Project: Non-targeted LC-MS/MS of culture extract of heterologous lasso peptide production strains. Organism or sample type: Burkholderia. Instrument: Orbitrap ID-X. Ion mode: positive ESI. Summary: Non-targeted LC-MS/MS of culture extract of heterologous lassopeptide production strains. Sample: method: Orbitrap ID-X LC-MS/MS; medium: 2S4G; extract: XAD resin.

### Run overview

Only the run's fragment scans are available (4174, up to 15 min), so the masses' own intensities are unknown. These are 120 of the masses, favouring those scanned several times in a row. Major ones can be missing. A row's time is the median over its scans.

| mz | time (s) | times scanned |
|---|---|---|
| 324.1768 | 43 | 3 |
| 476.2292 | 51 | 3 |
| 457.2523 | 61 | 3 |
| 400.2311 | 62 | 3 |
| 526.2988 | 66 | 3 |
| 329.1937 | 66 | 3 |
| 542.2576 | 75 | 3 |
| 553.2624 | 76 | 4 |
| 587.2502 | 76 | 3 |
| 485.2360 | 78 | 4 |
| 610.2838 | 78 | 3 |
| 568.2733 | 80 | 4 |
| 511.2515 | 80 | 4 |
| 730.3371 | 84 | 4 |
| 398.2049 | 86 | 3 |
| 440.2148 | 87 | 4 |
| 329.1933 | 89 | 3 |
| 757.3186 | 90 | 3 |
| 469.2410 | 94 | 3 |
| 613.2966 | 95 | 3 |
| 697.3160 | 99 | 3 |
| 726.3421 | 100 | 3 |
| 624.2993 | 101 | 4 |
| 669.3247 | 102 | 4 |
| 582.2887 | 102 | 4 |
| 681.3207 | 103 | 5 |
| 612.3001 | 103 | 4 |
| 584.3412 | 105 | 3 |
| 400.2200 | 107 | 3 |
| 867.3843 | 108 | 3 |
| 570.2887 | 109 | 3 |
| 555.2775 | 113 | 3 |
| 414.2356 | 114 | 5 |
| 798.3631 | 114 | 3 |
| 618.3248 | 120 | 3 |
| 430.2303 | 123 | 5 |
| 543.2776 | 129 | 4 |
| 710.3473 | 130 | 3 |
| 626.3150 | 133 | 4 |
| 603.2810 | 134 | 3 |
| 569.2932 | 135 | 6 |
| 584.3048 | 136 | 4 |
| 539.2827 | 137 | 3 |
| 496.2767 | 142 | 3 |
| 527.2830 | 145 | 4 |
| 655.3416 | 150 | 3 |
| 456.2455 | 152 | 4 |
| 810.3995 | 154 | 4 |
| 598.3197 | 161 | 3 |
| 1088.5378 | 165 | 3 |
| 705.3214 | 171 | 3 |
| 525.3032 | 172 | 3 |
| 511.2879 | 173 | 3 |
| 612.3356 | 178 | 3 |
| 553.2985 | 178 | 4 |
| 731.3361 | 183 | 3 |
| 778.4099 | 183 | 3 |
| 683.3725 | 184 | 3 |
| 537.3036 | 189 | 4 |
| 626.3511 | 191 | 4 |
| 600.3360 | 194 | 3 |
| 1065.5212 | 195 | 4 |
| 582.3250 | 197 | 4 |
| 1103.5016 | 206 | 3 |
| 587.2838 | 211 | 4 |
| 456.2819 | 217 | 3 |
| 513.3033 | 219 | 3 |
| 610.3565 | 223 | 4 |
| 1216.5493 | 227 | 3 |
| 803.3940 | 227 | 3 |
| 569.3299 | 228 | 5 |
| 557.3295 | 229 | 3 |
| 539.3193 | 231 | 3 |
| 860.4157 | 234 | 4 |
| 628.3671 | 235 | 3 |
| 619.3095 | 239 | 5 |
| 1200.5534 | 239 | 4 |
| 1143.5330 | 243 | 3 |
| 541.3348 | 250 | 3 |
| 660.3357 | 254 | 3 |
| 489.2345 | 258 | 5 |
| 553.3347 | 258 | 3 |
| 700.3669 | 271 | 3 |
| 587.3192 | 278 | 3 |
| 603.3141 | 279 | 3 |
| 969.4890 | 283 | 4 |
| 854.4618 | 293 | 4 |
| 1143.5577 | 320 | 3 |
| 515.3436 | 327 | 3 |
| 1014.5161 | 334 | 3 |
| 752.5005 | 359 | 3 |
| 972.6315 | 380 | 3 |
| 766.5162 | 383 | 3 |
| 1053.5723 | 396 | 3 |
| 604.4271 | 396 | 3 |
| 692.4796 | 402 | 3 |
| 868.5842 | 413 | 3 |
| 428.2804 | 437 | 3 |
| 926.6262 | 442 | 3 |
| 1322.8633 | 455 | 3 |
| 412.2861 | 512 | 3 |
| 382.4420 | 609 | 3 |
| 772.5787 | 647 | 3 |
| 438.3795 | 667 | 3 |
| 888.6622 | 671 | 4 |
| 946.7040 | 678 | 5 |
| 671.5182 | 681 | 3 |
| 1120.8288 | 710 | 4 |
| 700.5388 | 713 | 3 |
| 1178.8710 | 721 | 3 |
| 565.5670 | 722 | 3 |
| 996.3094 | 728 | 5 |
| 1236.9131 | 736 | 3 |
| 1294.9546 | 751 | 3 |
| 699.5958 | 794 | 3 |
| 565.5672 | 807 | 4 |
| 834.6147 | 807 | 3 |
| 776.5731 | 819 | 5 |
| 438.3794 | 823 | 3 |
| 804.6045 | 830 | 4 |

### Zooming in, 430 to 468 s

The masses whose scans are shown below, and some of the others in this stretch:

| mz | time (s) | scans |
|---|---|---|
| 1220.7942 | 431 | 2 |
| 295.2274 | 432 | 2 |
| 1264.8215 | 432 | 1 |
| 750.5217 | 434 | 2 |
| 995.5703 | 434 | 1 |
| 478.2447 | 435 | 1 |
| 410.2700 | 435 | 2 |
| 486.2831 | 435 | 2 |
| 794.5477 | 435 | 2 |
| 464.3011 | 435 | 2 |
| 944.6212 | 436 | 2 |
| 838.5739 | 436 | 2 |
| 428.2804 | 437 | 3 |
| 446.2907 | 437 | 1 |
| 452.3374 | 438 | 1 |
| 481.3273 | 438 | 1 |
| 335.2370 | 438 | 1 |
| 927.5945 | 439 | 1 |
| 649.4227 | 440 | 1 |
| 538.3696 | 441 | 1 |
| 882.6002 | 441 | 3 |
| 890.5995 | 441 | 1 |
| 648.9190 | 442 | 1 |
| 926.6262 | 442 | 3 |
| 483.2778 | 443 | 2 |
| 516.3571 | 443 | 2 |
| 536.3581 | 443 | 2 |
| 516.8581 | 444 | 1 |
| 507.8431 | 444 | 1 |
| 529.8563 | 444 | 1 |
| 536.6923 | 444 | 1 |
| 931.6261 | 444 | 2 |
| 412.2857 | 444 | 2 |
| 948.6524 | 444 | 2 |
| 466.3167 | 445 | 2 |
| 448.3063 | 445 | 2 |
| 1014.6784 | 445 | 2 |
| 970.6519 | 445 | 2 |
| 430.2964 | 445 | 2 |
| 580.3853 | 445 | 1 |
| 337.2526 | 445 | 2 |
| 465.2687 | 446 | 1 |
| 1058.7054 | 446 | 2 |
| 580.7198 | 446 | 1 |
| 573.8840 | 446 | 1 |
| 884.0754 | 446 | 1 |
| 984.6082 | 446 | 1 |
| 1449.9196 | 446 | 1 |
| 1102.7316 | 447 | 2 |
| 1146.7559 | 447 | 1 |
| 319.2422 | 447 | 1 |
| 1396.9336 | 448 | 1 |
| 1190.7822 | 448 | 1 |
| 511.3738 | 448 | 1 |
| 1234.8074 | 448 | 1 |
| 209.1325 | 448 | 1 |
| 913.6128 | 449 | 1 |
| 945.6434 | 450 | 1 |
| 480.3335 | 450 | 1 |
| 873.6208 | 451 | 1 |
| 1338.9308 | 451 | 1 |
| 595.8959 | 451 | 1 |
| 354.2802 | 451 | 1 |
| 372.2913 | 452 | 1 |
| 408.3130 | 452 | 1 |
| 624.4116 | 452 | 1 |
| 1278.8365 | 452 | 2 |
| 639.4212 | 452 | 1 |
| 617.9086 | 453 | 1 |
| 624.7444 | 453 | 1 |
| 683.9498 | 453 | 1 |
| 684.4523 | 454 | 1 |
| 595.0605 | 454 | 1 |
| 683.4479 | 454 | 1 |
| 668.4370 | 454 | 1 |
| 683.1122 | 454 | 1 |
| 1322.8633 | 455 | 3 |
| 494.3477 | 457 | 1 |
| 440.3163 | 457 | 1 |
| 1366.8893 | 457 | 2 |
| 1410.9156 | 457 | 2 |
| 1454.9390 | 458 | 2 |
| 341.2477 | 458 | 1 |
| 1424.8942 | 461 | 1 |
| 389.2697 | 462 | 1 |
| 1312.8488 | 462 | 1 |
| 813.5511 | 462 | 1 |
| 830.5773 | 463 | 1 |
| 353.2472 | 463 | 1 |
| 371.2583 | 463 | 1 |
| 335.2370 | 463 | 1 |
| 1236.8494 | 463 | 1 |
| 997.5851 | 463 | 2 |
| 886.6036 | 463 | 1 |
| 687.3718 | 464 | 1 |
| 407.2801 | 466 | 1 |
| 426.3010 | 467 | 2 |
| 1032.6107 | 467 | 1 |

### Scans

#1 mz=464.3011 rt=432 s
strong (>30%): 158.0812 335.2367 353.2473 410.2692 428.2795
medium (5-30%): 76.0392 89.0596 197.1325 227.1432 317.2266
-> Ion formula C26H42NO6+; adduct and structure open. Confidence 1.00.
Peaks:
  76.0392 C2H6NO2+
  158.0812 C7H12NO3+
  197.1325 C15H17+
  227.1432 C16H19O+
  317.2266 C24H29+
  335.2367 C24H31O+
  353.2473 C24H33O2+
  410.2692 C26H36NO3+ (loss of 3 H2O)
  428.2795 C26H38NO4+ (loss of 2 H2O)

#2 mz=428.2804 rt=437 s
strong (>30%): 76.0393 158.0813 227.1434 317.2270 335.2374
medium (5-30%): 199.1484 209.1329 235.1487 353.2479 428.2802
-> Ion formula C26H38NO4+; adduct and structure open. Confidence 1.00. Class: Steroids and steroid derivatives.
Peaks:
  76.0393 C2H6NO2+
  158.0813 C7H12NO3+
  199.1484 C15H19+
  209.1329 C16H17+
  227.1434 C16H19O+
  235.1487 C18H19+
  317.2270 C24H29+
  335.2374 C24H31O+ (loss of C2H7NO3)
  353.2479 C24H33O2+ (loss of C2H5NO2)
  428.2802 C26H38NO4+ precursor

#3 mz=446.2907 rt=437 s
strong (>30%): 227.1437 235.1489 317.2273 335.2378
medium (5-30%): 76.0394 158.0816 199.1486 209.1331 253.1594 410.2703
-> Ion formula C26H40NO5+; adduct and structure open. Confidence 0.99. Class: Steroids and steroid derivatives.
Peaks:
  76.0394 C2H6NO2+
  158.0816 C7H12NO3+
  199.1486 C15H19+
  209.1331 C16H17+
  227.1437 C16H19O+
  235.1489 C18H19+
  253.1594 C18H21O+
  317.2273 C24H29+
  335.2378 C24H31O+
  410.2703 C26H36NO3+ (loss of 2 H2O)

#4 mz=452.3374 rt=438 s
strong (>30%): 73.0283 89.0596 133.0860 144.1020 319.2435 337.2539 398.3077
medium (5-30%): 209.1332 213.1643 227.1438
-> Likely formula C26H45NO5 ([M+H]+, ion C26H46NO5+). Confidence 0.92.
Peaks:
  73.0283 C3H5O2+
  144.1020 C7H14NO2+
  209.1332 C16H17+
  213.1643 C16H21+
  227.1438 C16H19O+
  319.2435 C24H31+
  337.2539 C24H33O+

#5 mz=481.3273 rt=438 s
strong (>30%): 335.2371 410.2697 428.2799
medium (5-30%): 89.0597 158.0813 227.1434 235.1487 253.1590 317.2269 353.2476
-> [M+NH4]+ of C26H41NO6; best candidate, uncertain: 7-oxo-glycodeoxycholate, CC(CCC(=O)NCC(=O)O)C1CCC2C3C(=O)CC4CC(O)CCC4(C)C3CC(O)C12C. Confidence 0.59. Class: Steroids and steroid derivatives.
Peaks:
  158.0813 C7H12NO3+
  227.1434 C16H19O+
  235.1487 C18H19+
  253.1590 C18H21O+
  317.2269 C24H29+
  335.2371 C24H31O+
  353.2476 C24H33O2+
  410.2697 C26H36NO3+
  428.2799 C26H38NO4+ (loss of 2 H2O + NH3)
Possible structures for C26H41NO6 [M+NH4]+ (probability):
  0.59 7-oxo-glycodeoxycholate, CC(CCC(=O)NCC(=O)O)C1CCC2C3C(=O)CC4CC(O)CCC4(C)C3CC(O)C12C
  0.41 none of these

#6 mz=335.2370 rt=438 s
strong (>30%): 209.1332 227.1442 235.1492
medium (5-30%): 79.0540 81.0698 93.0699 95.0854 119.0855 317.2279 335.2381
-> Best ion formula, uncertain: C24H31O+. Confidence 0.85.
Peaks:
  79.0540 C6H7+
  81.0698 C6H9+
  93.0699 C7H9+
  95.0854 C7H11+
  119.0855 C9H11+
  209.1332 C16H17+
  235.1492 C18H19+
  317.2279 C24H29+ (loss of H2O)
  335.2381 C24H31O+ precursor

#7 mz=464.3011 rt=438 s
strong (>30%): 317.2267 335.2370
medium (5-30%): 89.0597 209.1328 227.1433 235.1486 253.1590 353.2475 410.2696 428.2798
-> Elutes with scan 5, and together they fit one molecule, C26H41NO6, as [M+NH4]+ there and [M+H]+ here. That would make the ion C26H42NO6+.
Peaks:
  209.1328 C16H17+
  227.1433 C16H19O+
  235.1486 C18H19+
  253.1590 C18H21O+
  317.2267 C24H29+
  335.2370 C24H31O+
  353.2475 C24H33O2+
  410.2696 C26H36NO3+ (loss of 3 H2O)
  428.2798 C26H38NO4+ (loss of 2 H2O)

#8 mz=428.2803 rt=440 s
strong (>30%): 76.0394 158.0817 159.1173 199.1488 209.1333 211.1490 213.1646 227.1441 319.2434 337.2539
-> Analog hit: glycocholic acid | CC(CCC(O)=NCC(=O)O)C1CCC2C3C(O)CC4CC(O)CCC4(C)C3CC(O)C12C | [M+H-2H2O]+ | delta -2.0157 | -H2. That gives C26H38NO4+. The formula is firmer than the structure.
Peaks:
  76.0394 C2H6NO2+
  158.0817 C7H12NO3+
  159.1173 C12H15+
  199.1488 C15H19+
  209.1333 C16H17+
  211.1490 C16H19+
  213.1646 C16H21+
  227.1441 C16H19O+
  319.2434 C24H31+
  337.2539 C24H33O+ (loss of C2H5NO3)

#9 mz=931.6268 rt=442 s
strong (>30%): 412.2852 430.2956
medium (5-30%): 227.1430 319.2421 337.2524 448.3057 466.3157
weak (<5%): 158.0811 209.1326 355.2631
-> Ion formula C52H87N2O12+; adduct and structure open. Confidence 1.00. Class: Steroids and steroid derivatives.
Peaks:
  209.1326 C16H17+
  227.1430 C16H19O+
  319.2421 C24H31+
  337.2524 C24H33O+
  355.2631 C24H35O2+
  412.2852 C26H38NO3+
  430.2956 C26H40NO4+
  448.3057 C26H42NO5+
  466.3157 C26H44NO6+

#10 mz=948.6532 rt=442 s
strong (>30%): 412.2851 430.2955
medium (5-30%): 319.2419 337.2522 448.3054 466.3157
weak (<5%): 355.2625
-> [2M+NH4]+ of C26H43NO6; best candidate, uncertain: glycocholic acid, CC(CCC(=O)NCC(=O)O)C1CCC2C3C(O)CC4CC(O)CCC4(C)C3CC(O)C12C. This ion alone may not settle the call. Confidence 0.67.
Peaks:
  319.2419 C24H31+
  337.2522 C24H33O+
  412.2851 C26H38NO3+
  430.2955 C26H40NO4+
  448.3054 C26H42NO5+
  466.3157 C26H44NO6+

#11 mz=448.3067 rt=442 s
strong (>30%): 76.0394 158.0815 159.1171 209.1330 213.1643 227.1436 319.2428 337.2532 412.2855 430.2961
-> Ion formula C26H42NO5+; adduct and structure open. Confidence 1.00. Class: Steroids and steroid derivatives.
Peaks:
  76.0394 C2H6NO2+
  158.0815 C7H12NO3+
  159.1171 C12H15+
  209.1330 C16H17+
  213.1643 C16H21+
  227.1436 C16H19O+
  319.2428 C24H31+
  337.2532 C24H33O+
  412.2855 C26H38NO3+ (loss of 2 H2O)
  430.2961 C26H40NO4+ (loss of H2O)

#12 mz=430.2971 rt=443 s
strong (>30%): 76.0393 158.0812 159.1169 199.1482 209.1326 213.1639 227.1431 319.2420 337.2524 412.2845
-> Elutes with scan 10, and the two masses fit one molecule, C26H43NO6, as [2M+NH4]+ there and [M+H-2H2O]+ here. The ion is then C26H40NO4+.
Peaks:
  76.0393 C2H6NO2+
  158.0812 C7H12NO3+
  159.1169 C12H15+
  199.1482 C15H19+
  209.1326 C16H17+
  213.1639 C16H21+
  227.1431 C16H19O+
  319.2420 C24H31+
  337.2524 C24H33O+ (loss of C2H7NO3)
  412.2845 C26H38NO3+ (loss of H2O)

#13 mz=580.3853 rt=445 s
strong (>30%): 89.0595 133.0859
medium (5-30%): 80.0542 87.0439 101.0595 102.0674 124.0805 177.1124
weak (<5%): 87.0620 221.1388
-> Formula candidates: C32H54NO8+ 0.74. If C32H54NO8+: peaks explained: 101.0595 C5H9O2+, 87.0439 C4H7O2+. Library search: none.

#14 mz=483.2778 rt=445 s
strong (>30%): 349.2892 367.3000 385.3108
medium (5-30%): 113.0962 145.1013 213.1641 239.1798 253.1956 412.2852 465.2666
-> Likely formula C26H46O8S ([M+H-2H2O]+, ion C26H43O6S+). Confidence 0.86. Class: Steroids and steroid derivatives.
Peaks:
  113.0962 C7H13O+
  145.1013 C11H13+
  213.1641 C16H21+
  239.1798 C18H23+
  253.1956 C19H25+
  385.3108 C26H41O2+ (loss of H2O4S)
  465.2666 C26H41O5S+ (loss of H2O)
Possible structures for C26H46O8S [M+H-2H2O]+ (probability):
  0.14 CC(CCC(CCO)OS(=O)(=O)O)C1CCC2C3C(O)CC4CC(O)CCC4(C)C3CC(O)C12C
  0.11 CC(CCC(O)CCOS(=O)(=O)O)C1CCC2C3C(O)CC4CC(O)CCC4(C)C3CC(O)C12C (in silico)
  0.75 none of these

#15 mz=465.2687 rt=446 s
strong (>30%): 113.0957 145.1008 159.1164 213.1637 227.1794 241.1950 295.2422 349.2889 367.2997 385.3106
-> Precursor ion composition C26H41O5S+; no structure assigned.
Peaks:
  113.0957 C7H13O+
  145.1008 C11H13+
  159.1164 C12H15+
  213.1637 C16H21+
  227.1794 C17H23+
  241.1950 C18H25+
  295.2422 C22H31+
  367.2997 C26H39O+ (loss of H2O4S)
  385.3106 C26H41O2+ (loss of SO3)

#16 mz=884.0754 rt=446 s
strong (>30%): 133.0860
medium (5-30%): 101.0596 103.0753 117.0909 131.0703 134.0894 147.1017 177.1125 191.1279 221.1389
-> Small ions: 147.1017 C7H15O3+, 133.0860 C6H13O3+, 131.0703 C6H11O3+, 117.0909 C6H13O2+, 103.0753 C5H11O2+, 101.0596 C5H9O2+. Often a marker: 133.0860 (polyethylene glycol unit); isomers are possible. No confident formula. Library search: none.

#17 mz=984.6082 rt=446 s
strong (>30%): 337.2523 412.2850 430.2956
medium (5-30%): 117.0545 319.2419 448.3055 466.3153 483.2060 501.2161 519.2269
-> Small ions: 117.0545 C5H9O3+. No confident formula. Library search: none.

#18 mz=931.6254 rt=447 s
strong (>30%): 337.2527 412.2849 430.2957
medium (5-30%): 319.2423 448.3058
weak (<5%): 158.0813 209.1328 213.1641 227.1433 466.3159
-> Elutes with scan 10, and the two masses fit one molecule, C26H43NO6, as [2M+NH4]+ there and [2M+H]+ here. The ion is then C52H87N2O12+.
Peaks:
  209.1328 C16H17+
  227.1433 C16H19O+
  319.2423 C24H31+
  337.2527 C24H33O+
  412.2849 C26H38NO3+
  430.2957 C26H40NO4+
  448.3058 C26H42NO5+
  466.3159 C26H44NO6+

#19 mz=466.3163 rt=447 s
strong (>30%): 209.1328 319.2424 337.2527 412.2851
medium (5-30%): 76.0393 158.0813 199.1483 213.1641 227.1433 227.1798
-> Comes out with scan 10, and together they fit one molecule, C26H43NO6, as [2M+NH4]+ there and [M+H]+ here. C26H43NO6, seen as [M+H]+. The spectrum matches glycocholic acid, C12CCC(C(C)CCC(O)=NCC(=O)O)C1(C)C(O)CC1C2C(O)CC2CC(O)CCC21C (MSI level 2).
Peaks:
  76.0393 C2H6NO2+
  158.0813 C7H12NO3+
  199.1483 C15H19+
  209.1328 C16H17+
  213.1641 C16H21+
  227.1433 C16H19O+
  227.1798 C17H23+
  319.2424 C24H31+
  337.2527 C24H33O+
  412.2851 C26H38NO3+ (loss of 3 H2O)

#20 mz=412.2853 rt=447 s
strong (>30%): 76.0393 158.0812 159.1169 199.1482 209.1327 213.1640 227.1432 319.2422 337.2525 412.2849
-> Ion formula C26H38NO3+; adduct and structure open. Confidence 0.99. Class: Steroids and steroid derivatives. May be an in-source fragment.
Peaks:
  76.0393 C2H6NO2+
  158.0812 C7H12NO3+
  159.1169 C12H15+
  199.1482 C15H19+
  209.1327 C16H17+
  213.1640 C16H21+
  227.1432 C16H19O+
  319.2422 C24H31+ (loss of C2H7NO3)
  337.2525 C24H33O+ (loss of C2H5NO2)
  412.2849 C26H38NO3+ precursor

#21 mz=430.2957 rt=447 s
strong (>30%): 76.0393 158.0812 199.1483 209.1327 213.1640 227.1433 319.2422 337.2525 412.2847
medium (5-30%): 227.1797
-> Comes out with scan 19, and the two masses fit one molecule, C26H43NO6, as [M+H]+ there and [M+H-2H2O]+ here. So this ion is probably C26H40NO4+.
Peaks:
  76.0393 C2H6NO2+
  158.0812 C7H12NO3+
  199.1483 C15H19+
  209.1327 C16H17+
  213.1640 C16H21+
  227.1433 C16H19O+
  227.1797 C17H23+
  319.2422 C24H31+
  337.2525 C24H33O+ (loss of C2H7NO3)
  412.2847 C26H38NO3+ (loss of H2O)

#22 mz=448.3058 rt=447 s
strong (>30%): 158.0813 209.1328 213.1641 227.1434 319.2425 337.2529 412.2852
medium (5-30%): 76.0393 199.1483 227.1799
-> Elutes with scan 19, and the two masses fit one molecule, C26H43NO6, as [M+H]+ there and [M+H-H2O]+ here. The ion is then C26H42NO5+.
Peaks:
  76.0393 C2H6NO2+
  158.0813 C7H12NO3+
  199.1483 C15H19+
  209.1328 C16H17+
  213.1641 C16H21+
  227.1434 C16H19O+
  227.1799 C17H23+
  319.2425 C24H31+
  337.2529 C24H33O+
  412.2852 C26H38NO3+ (loss of 2 H2O)

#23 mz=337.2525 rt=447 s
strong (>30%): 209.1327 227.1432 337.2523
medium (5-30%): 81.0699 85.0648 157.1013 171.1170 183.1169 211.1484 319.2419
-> Best ion formula, uncertain: C24H33O+. May be an in-source fragment. Confidence 0.84.
Peaks:
  81.0699 C6H9+
  85.0648 C5H9O+
  157.1013 C12H13+
  171.1170 C13H15+
  183.1169 C14H15+
  209.1327 C16H17+
  211.1484 C16H19+
  227.1432 C16H19O+
  319.2419 C24H31+ (loss of H2O)
  337.2523 C24H33O+ precursor

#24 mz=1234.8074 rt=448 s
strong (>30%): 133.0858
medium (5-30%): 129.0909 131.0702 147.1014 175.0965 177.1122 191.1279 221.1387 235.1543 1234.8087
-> Small ions: 147.1014 C7H15O3+, 133.0858 C6H13O3+, 131.0702 C6H11O3+, 129.0909 C7H13O2+. Often a marker: 133.0858 (polyethylene glycol unit); isomers are possible. No confident formula. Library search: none.

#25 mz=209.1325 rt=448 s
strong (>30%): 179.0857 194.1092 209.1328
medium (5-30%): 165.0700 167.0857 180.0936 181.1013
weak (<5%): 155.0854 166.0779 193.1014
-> Ion formula C16H17+; adduct and structure open. May be an in-source fragment. Confidence 0.99.
Peaks:
  165.0700 C13H9+ (loss of C3H8)
  166.0779 C13H10+•
  167.0857 C13H11+ (loss of C3H6)
  179.0857 C14H11+ (loss of C2H6)
  180.0936 C14H12+•
  181.1013 C14H13+ (loss of C2H4)
  193.1014 C15H13+ (loss of CH4)
  194.1092 C15H14+•
  209.1328 C16H17+ precursor

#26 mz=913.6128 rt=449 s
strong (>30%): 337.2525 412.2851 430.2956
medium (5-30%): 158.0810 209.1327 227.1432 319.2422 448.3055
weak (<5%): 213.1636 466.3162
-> Ion formula C52H85N2O11+; adduct and structure open. Confidence 0.94.
Peaks:
  158.0810 C7H12NO3+
  209.1327 C16H17+
  213.1636 C16H21+
  227.1432 C16H19O+
  319.2422 C24H31+
  337.2525 C24H33O+
  412.2851 C26H38NO3+
  430.2956 C26H40NO4+
  448.3055 C26H42NO5+
  466.3162 C26H44NO6+

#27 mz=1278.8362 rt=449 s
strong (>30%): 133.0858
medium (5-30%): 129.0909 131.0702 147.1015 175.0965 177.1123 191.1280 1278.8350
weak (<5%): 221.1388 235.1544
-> Small ions: 147.1015 C7H15O3+, 133.0858 C6H13O3+, 131.0702 C6H11O3+, 129.0909 C7H13O2+. Often a marker: 133.0858 (polyethylene glycol unit); isomers are possible. No confident formula. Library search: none.

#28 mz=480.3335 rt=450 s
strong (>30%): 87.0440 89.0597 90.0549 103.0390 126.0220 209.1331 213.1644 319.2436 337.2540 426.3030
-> [M+H]+ of C27H45NO6: Ala-CA, CC(NC(=O)CCC(C)C1CCC2C3C(O)CC4CC(O)CCC4(C)C3CC(O)C12C)C(=O)O, or an isomer much like it. Confidence 0.90. Class: Steroids and steroid derivatives.
Peaks:
  87.0440 C4H7O2+
  90.0549 C3H8NO2+
  103.0390 C4H7O3+
  209.1331 C16H17+
  213.1644 C16H21+
  319.2436 C24H31+
  337.2540 C24H33O+
Possible structures for C27H45NO6 [M+H]+ (probability):
  0.17 Ala-CA, CC(NC(=O)CCC(C)C1CCC2C3C(O)CC4CC(O)CCC4(C)C3CC(O)C12C)C(=O)O
  0.03 CC(CCC(=O)NCCC(=O)O)C1CCC2C3C(O)CC4CC(O)CCC4(C)C3CC(O)C12C
  0.80 none of these

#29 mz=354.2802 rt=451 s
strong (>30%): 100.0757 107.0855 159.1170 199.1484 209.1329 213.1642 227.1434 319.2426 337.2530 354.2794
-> Ion formula C24H36NO+; adduct and structure open. Confidence 0.92. Class: Steroids and steroid derivatives.
Peaks:
  100.0757 C5H10NO+
  107.0855 C8H11+
  159.1170 C12H15+
  199.1484 C15H19+
  209.1329 C16H17+
  213.1642 C16H21+
  227.1434 C16H19O+
  319.2426 C24H31+ (loss of H2O + NH3)
  337.2530 C24H33O+ (loss of NH3)
  354.2794 C24H36NO+ precursor

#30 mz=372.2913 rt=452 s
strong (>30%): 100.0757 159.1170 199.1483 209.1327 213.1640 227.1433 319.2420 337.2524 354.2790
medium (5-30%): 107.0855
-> Ion formula C24H38NO2+; adduct and structure open. Confidence 1.00. Class: Steroids and steroid derivatives.
Peaks:
  100.0757 C5H10NO+
  107.0855 C8H11+
  159.1170 C12H15+
  199.1483 C15H19+
  213.1640 C16H21+
  227.1433 C16H19O+
  319.2420 C24H31+ (loss of 2 H2O + NH3)
  337.2524 C24H33O+ (loss of H2O + NH3)
  354.2790 C24H36NO+ (loss of H2O)

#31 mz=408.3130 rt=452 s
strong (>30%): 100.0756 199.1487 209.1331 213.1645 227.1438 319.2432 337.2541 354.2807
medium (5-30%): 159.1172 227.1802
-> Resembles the [M+H]+ spectrum of glycocholic acid (CC(CCC(O)=NCC(=O)O)C1CCC2C3C(O)CC4CC(O)CCC4(C)C3CC(O)C12C, m/z 466.3163); the precursor differs by -C2H2O2. That gives C24H41NO4 ([M+H]+). The formula is firmer than the structure.
Peaks:
  100.0756 C5H10NO+
  159.1172 C12H15+
  199.1487 C15H19+
  209.1331 C16H17+
  213.1645 C16H21+
  319.2432 C24H31+
  337.2541 C24H33O+
  354.2807 C24H36NO+ (loss of 3 H2O)

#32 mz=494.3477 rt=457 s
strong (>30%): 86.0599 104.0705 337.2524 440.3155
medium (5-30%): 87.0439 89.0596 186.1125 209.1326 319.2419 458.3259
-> Ion formula C28H48NO6+; adduct and structure open. Confidence 1.00. Class: Steroids and steroid derivatives.
Peaks:
  86.0599 C4H8NO+
  87.0439 C4H7O2+
  104.0705 C4H10NO2+
  186.1125 C9H16NO3+
  209.1326 C16H17+
  440.3155 C28H42NO3+ (loss of 3 H2O)
  458.3259 C28H44NO4+ (loss of 2 H2O)

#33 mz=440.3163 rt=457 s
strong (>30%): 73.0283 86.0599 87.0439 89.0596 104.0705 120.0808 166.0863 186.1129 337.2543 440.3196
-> Ion formula C28H42NO3+; adduct and structure open. Confidence 0.99. Class: Steroids and steroid derivatives.
Peaks:
  73.0283 C3H5O2+
  86.0599 C4H8NO+
  87.0439 C4H7O2+
  104.0705 C4H10NO2+
  120.0808 C8H10N+
  166.0863 C9H12NO2+
  186.1129 C9H16NO3+
  337.2543 C24H33O+
  440.3196 C28H42NO3+ precursor

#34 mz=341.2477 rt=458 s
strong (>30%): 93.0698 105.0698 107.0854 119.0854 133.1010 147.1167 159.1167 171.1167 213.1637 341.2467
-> Ion formula C23H33O2+; adduct and structure open. Confidence 1.00. Class: Steroids and steroid derivatives.
Peaks:
  93.0698 C7H9+
  105.0698 C8H9+
  107.0854 C8H11+
  119.0854 C9H11+
  133.1010 C10H13+
  147.1167 C11H15+
  159.1167 C12H15+
  171.1167 C13H15+
  213.1637 C16H21+
  341.2467 C23H33O2+ precursor

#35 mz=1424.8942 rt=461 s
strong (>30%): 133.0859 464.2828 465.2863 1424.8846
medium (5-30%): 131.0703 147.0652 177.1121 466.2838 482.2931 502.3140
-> Small ions: 133.0859 C6H13O3+, 131.0703 C6H11O3+. Often a marker: 133.0859 (polyethylene glycol unit); isomers are possible. No confident formula. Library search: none.

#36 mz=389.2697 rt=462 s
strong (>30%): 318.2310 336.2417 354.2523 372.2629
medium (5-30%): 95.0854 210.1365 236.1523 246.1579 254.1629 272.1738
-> Ion formula C24H37O4+; adduct and structure open.

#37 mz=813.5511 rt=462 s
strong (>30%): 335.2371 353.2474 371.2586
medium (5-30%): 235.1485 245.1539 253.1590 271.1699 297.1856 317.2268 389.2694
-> Ion formula C48H77O10+; adduct and structure open. Confidence 1.00. Class: Steroids and steroid derivatives.
Peaks:
  235.1485 C18H19+
  245.1539 C16H21O2+
  253.1590 C18H21O+
  271.1699 C18H23O2+
  297.1856 C20H25O2+
  317.2268 C24H29+
  335.2371 C24H31O+
  353.2474 C24H33O2+
  371.2586 C24H35O3+
  389.2694 C24H37O4+

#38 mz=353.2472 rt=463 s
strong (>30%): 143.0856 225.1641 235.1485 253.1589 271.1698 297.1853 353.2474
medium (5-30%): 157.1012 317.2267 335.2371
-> Ion formula C24H33O2+; adduct and structure open. Confidence 0.99.
Peaks:
  143.0856 C11H11+
  157.1012 C12H13+
  225.1641 C17H21+
  235.1485 C18H19+
  253.1589 C18H21O+
  271.1698 C18H23O2+ (loss of C6H10)
  297.1853 C20H25O2+ (loss of C4H8)
  317.2267 C24H29+ (loss of 2 H2O)
  335.2371 C24H31O+ (loss of H2O)
  353.2474 C24H33O2+ precursor

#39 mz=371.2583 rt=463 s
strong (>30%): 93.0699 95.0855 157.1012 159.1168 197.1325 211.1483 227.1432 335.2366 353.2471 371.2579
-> Ion formula C24H35O3+; adduct and structure open. Confidence 1.00.
Peaks:
  93.0699 C7H9+
  95.0855 C7H11+
  157.1012 C12H13+
  159.1168 C12H15+
  197.1325 C15H17+
  211.1483 C16H19+
  227.1432 C16H19O+
  335.2366 C24H31O+ (loss of 2 H2O)
  353.2471 C24H33O2+ (loss of H2O)
  371.2579 C24H35O3+ precursor

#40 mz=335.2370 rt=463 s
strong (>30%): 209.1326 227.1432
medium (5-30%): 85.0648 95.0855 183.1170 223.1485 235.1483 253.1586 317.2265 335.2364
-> Best ion formula, uncertain: C24H31O+. Confidence 0.85.
Peaks:
  85.0648 C5H9O+
  95.0855 C7H11+
  183.1170 C14H15+
  209.1326 C16H17+
  223.1485 C17H19+
  227.1432 C16H19O+
  235.1483 C18H19+
  253.1586 C18H21O+ (loss of C6H10)
  317.2265 C24H29+ (loss of H2O)
  335.2364 C24H31O+ precursor

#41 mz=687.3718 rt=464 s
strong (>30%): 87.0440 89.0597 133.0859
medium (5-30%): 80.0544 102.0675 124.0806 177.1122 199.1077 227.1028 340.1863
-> Best ion formula, uncertain: C36H56NaO11+. Confidence 0.57.
Peaks:
  87.0440 C4H7O2+
  89.0597 C4H9O2+
  133.0859 C6H13O3+
  177.1122 C8H17O4+
Possible structures for C36H56O11 [M+Na]+ (probability):
  0.10 Medicagenic acid 3-O-beta-D-glucoside, CC1(C)CCC2(C(=O)O)CCC3(C)C(=CCC4C5(C)CC(O)C(OC6OC(CO)C(O)C(O)C6O)C(C)(C(=O)O)C5CCC43C)C2C1
  0.90 none of these

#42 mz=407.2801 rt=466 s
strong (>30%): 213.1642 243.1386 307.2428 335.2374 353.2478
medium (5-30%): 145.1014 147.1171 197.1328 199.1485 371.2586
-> [M+H]+, C24H38O5, CC(CCC(=O)O)C1CCC2C3C(O)CC4CC(O)CCC4(C)C3CC(=O)C12C, 3-alpha-7-beta-12-keto [level 2].
Peaks:
  145.1014 C11H13+
  147.1171 C11H15+
  197.1328 C15H17+
  199.1485 C15H19+
  213.1642 C16H21+
  307.2428 C23H31+
  335.2374 C24H31O+
  353.2478 C24H33O2+ (loss of 3 H2O)
  371.2586 C24H35O3+ (loss of 2 H2O)

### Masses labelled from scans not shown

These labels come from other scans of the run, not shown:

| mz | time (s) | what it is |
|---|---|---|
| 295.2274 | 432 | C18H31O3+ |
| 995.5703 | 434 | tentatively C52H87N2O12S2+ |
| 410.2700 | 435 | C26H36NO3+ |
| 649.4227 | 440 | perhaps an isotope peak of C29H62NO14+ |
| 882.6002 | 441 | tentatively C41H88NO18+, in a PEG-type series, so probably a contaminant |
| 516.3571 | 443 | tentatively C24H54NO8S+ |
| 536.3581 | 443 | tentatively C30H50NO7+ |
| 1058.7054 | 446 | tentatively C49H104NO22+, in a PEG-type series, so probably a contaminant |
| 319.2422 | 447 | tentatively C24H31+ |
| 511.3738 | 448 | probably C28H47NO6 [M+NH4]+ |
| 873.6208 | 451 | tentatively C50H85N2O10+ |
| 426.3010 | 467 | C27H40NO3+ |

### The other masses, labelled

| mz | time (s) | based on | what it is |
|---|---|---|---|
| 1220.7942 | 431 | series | likely a PEG-type polymer or detergent, in a series 44.026 Da apart in neutral mass |
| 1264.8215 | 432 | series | likely a PEG-type polymer or detergent, in a series 44.026 Da apart in neutral mass |
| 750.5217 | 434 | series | likely a PEG-type polymer or detergent, in a series 44.026 Da apart in neutral mass |
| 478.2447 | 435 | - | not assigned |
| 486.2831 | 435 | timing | probably [M+Na]+ of the molecule that gives 481.3273 (tentatively 7-oxo-glycodeoxycholate) |
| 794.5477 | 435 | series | likely a PEG-type polymer or detergent, in a series 44.026 Da apart in neutral mass |
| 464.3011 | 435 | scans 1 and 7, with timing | probably [M+H]+ of the molecule that gives 481.3273 (tentatively 7-oxo-glycodeoxycholate) |
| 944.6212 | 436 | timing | probably [2M+NH4]+ of the molecule that gives 481.3273 (tentatively 7-oxo-glycodeoxycholate) |
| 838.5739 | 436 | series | likely a PEG-type polymer or detergent, in a series 44.026 Da apart in neutral mass |
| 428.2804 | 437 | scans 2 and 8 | C26H38NO4+ |
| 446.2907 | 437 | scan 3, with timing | probably [M+H-H2O]+ of the molecule that gives 481.3273 (tentatively 7-oxo-glycodeoxycholate) |
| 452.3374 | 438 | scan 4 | probably C26H45NO5 [M+H]+ |
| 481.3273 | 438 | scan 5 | tentatively 7-oxo-glycodeoxycholate, C26H41NO6 [M+NH4]+ |
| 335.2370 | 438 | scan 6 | tentatively C24H31O+ |
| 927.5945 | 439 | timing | probably [2M+H]+ of the molecule that gives 481.3273 (tentatively 7-oxo-glycodeoxycholate) |
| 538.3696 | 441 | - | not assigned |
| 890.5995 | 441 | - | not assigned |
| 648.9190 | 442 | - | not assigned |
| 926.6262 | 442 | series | likely a PEG-type polymer or detergent, in a series 44.026 Da apart in neutral mass |
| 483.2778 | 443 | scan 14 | probably C26H46O8S [M+H-2H2O]+ |
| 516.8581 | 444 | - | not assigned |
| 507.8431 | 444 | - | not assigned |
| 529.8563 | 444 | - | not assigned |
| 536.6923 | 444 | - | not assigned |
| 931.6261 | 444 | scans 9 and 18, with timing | probably [2M+H]+ of the molecule that gives 466.3167 (putatively glycocholic acid) |
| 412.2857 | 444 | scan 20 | C26H38NO3+ |
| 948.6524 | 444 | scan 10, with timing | probably [2M+NH4]+ of the molecule that gives 466.3167 (putatively glycocholic acid) |
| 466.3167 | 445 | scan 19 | putatively glycocholic acid, C26H43NO6 [M+H]+ |
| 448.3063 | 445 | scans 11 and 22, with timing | probably [M+H-H2O]+ of the molecule that gives 466.3167 (putatively glycocholic acid) |
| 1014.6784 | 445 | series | likely a PEG-type polymer or detergent, in a series 44.026 Da apart in neutral mass |
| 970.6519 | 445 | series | likely a PEG-type polymer or detergent, in a series 44.026 Da apart in neutral mass |
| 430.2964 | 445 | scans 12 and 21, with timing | probably [M+H-2H2O]+ of the molecule that gives 466.3167 (putatively glycocholic acid) |
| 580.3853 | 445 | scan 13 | not assigned |
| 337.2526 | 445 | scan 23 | tentatively C24H33O+ |
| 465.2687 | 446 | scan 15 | C26H41O5S+ |
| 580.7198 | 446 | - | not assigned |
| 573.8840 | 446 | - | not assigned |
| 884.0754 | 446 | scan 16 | not assigned |
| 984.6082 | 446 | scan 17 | not assigned |
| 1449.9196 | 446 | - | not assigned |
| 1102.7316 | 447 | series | likely a PEG-type polymer or detergent, in a series 44.026 Da apart in neutral mass |
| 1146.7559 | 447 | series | likely a PEG-type polymer or detergent, in a series 44.026 Da apart in neutral mass |
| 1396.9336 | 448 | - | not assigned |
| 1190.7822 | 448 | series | likely a PEG-type polymer or detergent, in a series 44.026 Da apart in neutral mass |
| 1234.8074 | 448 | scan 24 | not assigned |
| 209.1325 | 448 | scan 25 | C16H17+ |
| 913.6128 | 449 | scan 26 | C52H85N2O11+ |
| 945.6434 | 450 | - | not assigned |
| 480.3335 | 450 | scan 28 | Ala-CA or an isomer, C27H45NO6 [M+H]+ |
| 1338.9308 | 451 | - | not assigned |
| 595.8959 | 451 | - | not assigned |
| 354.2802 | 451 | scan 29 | C24H36NO+ |
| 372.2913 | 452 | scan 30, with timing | probably [M+H-2H2O]+ of the molecule that gives 408.3130 (C24H41NO4) |
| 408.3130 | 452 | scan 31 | probably C24H41NO4 [M+H]+ |
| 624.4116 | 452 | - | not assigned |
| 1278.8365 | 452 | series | likely a PEG-type polymer or detergent, in a series 44.026 Da apart in neutral mass |
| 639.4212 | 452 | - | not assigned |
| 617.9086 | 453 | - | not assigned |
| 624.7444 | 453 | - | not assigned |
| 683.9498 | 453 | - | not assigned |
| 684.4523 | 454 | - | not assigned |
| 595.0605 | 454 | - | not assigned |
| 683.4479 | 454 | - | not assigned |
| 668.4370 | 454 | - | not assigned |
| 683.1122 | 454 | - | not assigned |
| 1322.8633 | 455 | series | likely a PEG-type polymer or detergent, in a series 44.026 Da apart in neutral mass |
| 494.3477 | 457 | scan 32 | C28H48NO6+ |
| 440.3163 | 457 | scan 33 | C28H42NO3+ |
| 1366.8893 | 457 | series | likely a PEG-type polymer or detergent, in a series 44.026 Da apart in neutral mass |
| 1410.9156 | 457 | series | likely a PEG-type polymer or detergent, in a series 44.026 Da apart in neutral mass |
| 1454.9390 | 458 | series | likely a PEG-type polymer or detergent, in a series 44.026 Da apart in neutral mass |
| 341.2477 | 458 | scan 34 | C23H33O2+ |
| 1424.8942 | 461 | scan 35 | not assigned |
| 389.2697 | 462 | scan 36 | probably C24H37O4+ |
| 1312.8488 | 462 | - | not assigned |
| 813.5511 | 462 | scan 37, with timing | probably [2M+H]+ of the molecule that gives 407.2801 (putatively 3-alpha-7-beta-12-keto) |
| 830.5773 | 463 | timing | probably [2M+NH4]+ of the molecule that gives 407.2801 (putatively 3-alpha-7-beta-12-keto) |
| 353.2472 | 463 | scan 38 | C24H33O2+ |
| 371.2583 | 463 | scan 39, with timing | probably [M+H-2H2O]+ of the molecule that gives 407.2801 (putatively 3-alpha-7-beta-12-keto) |
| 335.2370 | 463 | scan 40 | tentatively C24H31O+ |
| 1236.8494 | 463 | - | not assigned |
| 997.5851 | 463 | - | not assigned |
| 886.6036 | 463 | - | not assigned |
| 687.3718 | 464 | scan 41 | tentatively C36H56NaO11+ |
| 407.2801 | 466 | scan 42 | putatively 3-alpha-7-beta-12-keto, C24H38O5 [M+H]+ |
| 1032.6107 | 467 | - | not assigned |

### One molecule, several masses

- At 438 s, 6 masses probably come from one molecule, tentatively 7-oxo-glycodeoxycholate (C26H41NO6): 481.3273 [M+NH4]+, 464.3011 [M+H]+, 486.2831 [M+Na]+, 446.2907 [M+H-H2O]+, 927.5945 [2M+H]+ and 944.6212 [2M+NH4]+.
- At 445 s, 5 masses probably come from one molecule, putatively glycocholic acid (C26H43NO6): 466.3167 [M+H]+, 448.3063 [M+H-H2O]+, 430.2964 [M+H-2H2O]+, 931.6261 [2M+H]+ and 948.6524 [2M+NH4]+.
- At 452 s, 2 masses probably come from one molecule, C24H41NO4: 408.3130 [M+H]+ and 372.2913 [M+H-2H2O]+.
- At 466 s, 4 masses probably come from one molecule, putatively 3-alpha-7-beta-12-keto (C24H38O5): 407.2801 [M+H]+, 371.2583 [M+H-2H2O]+, 813.5511 [2M+H]+ and 830.5773 [2M+NH4]+.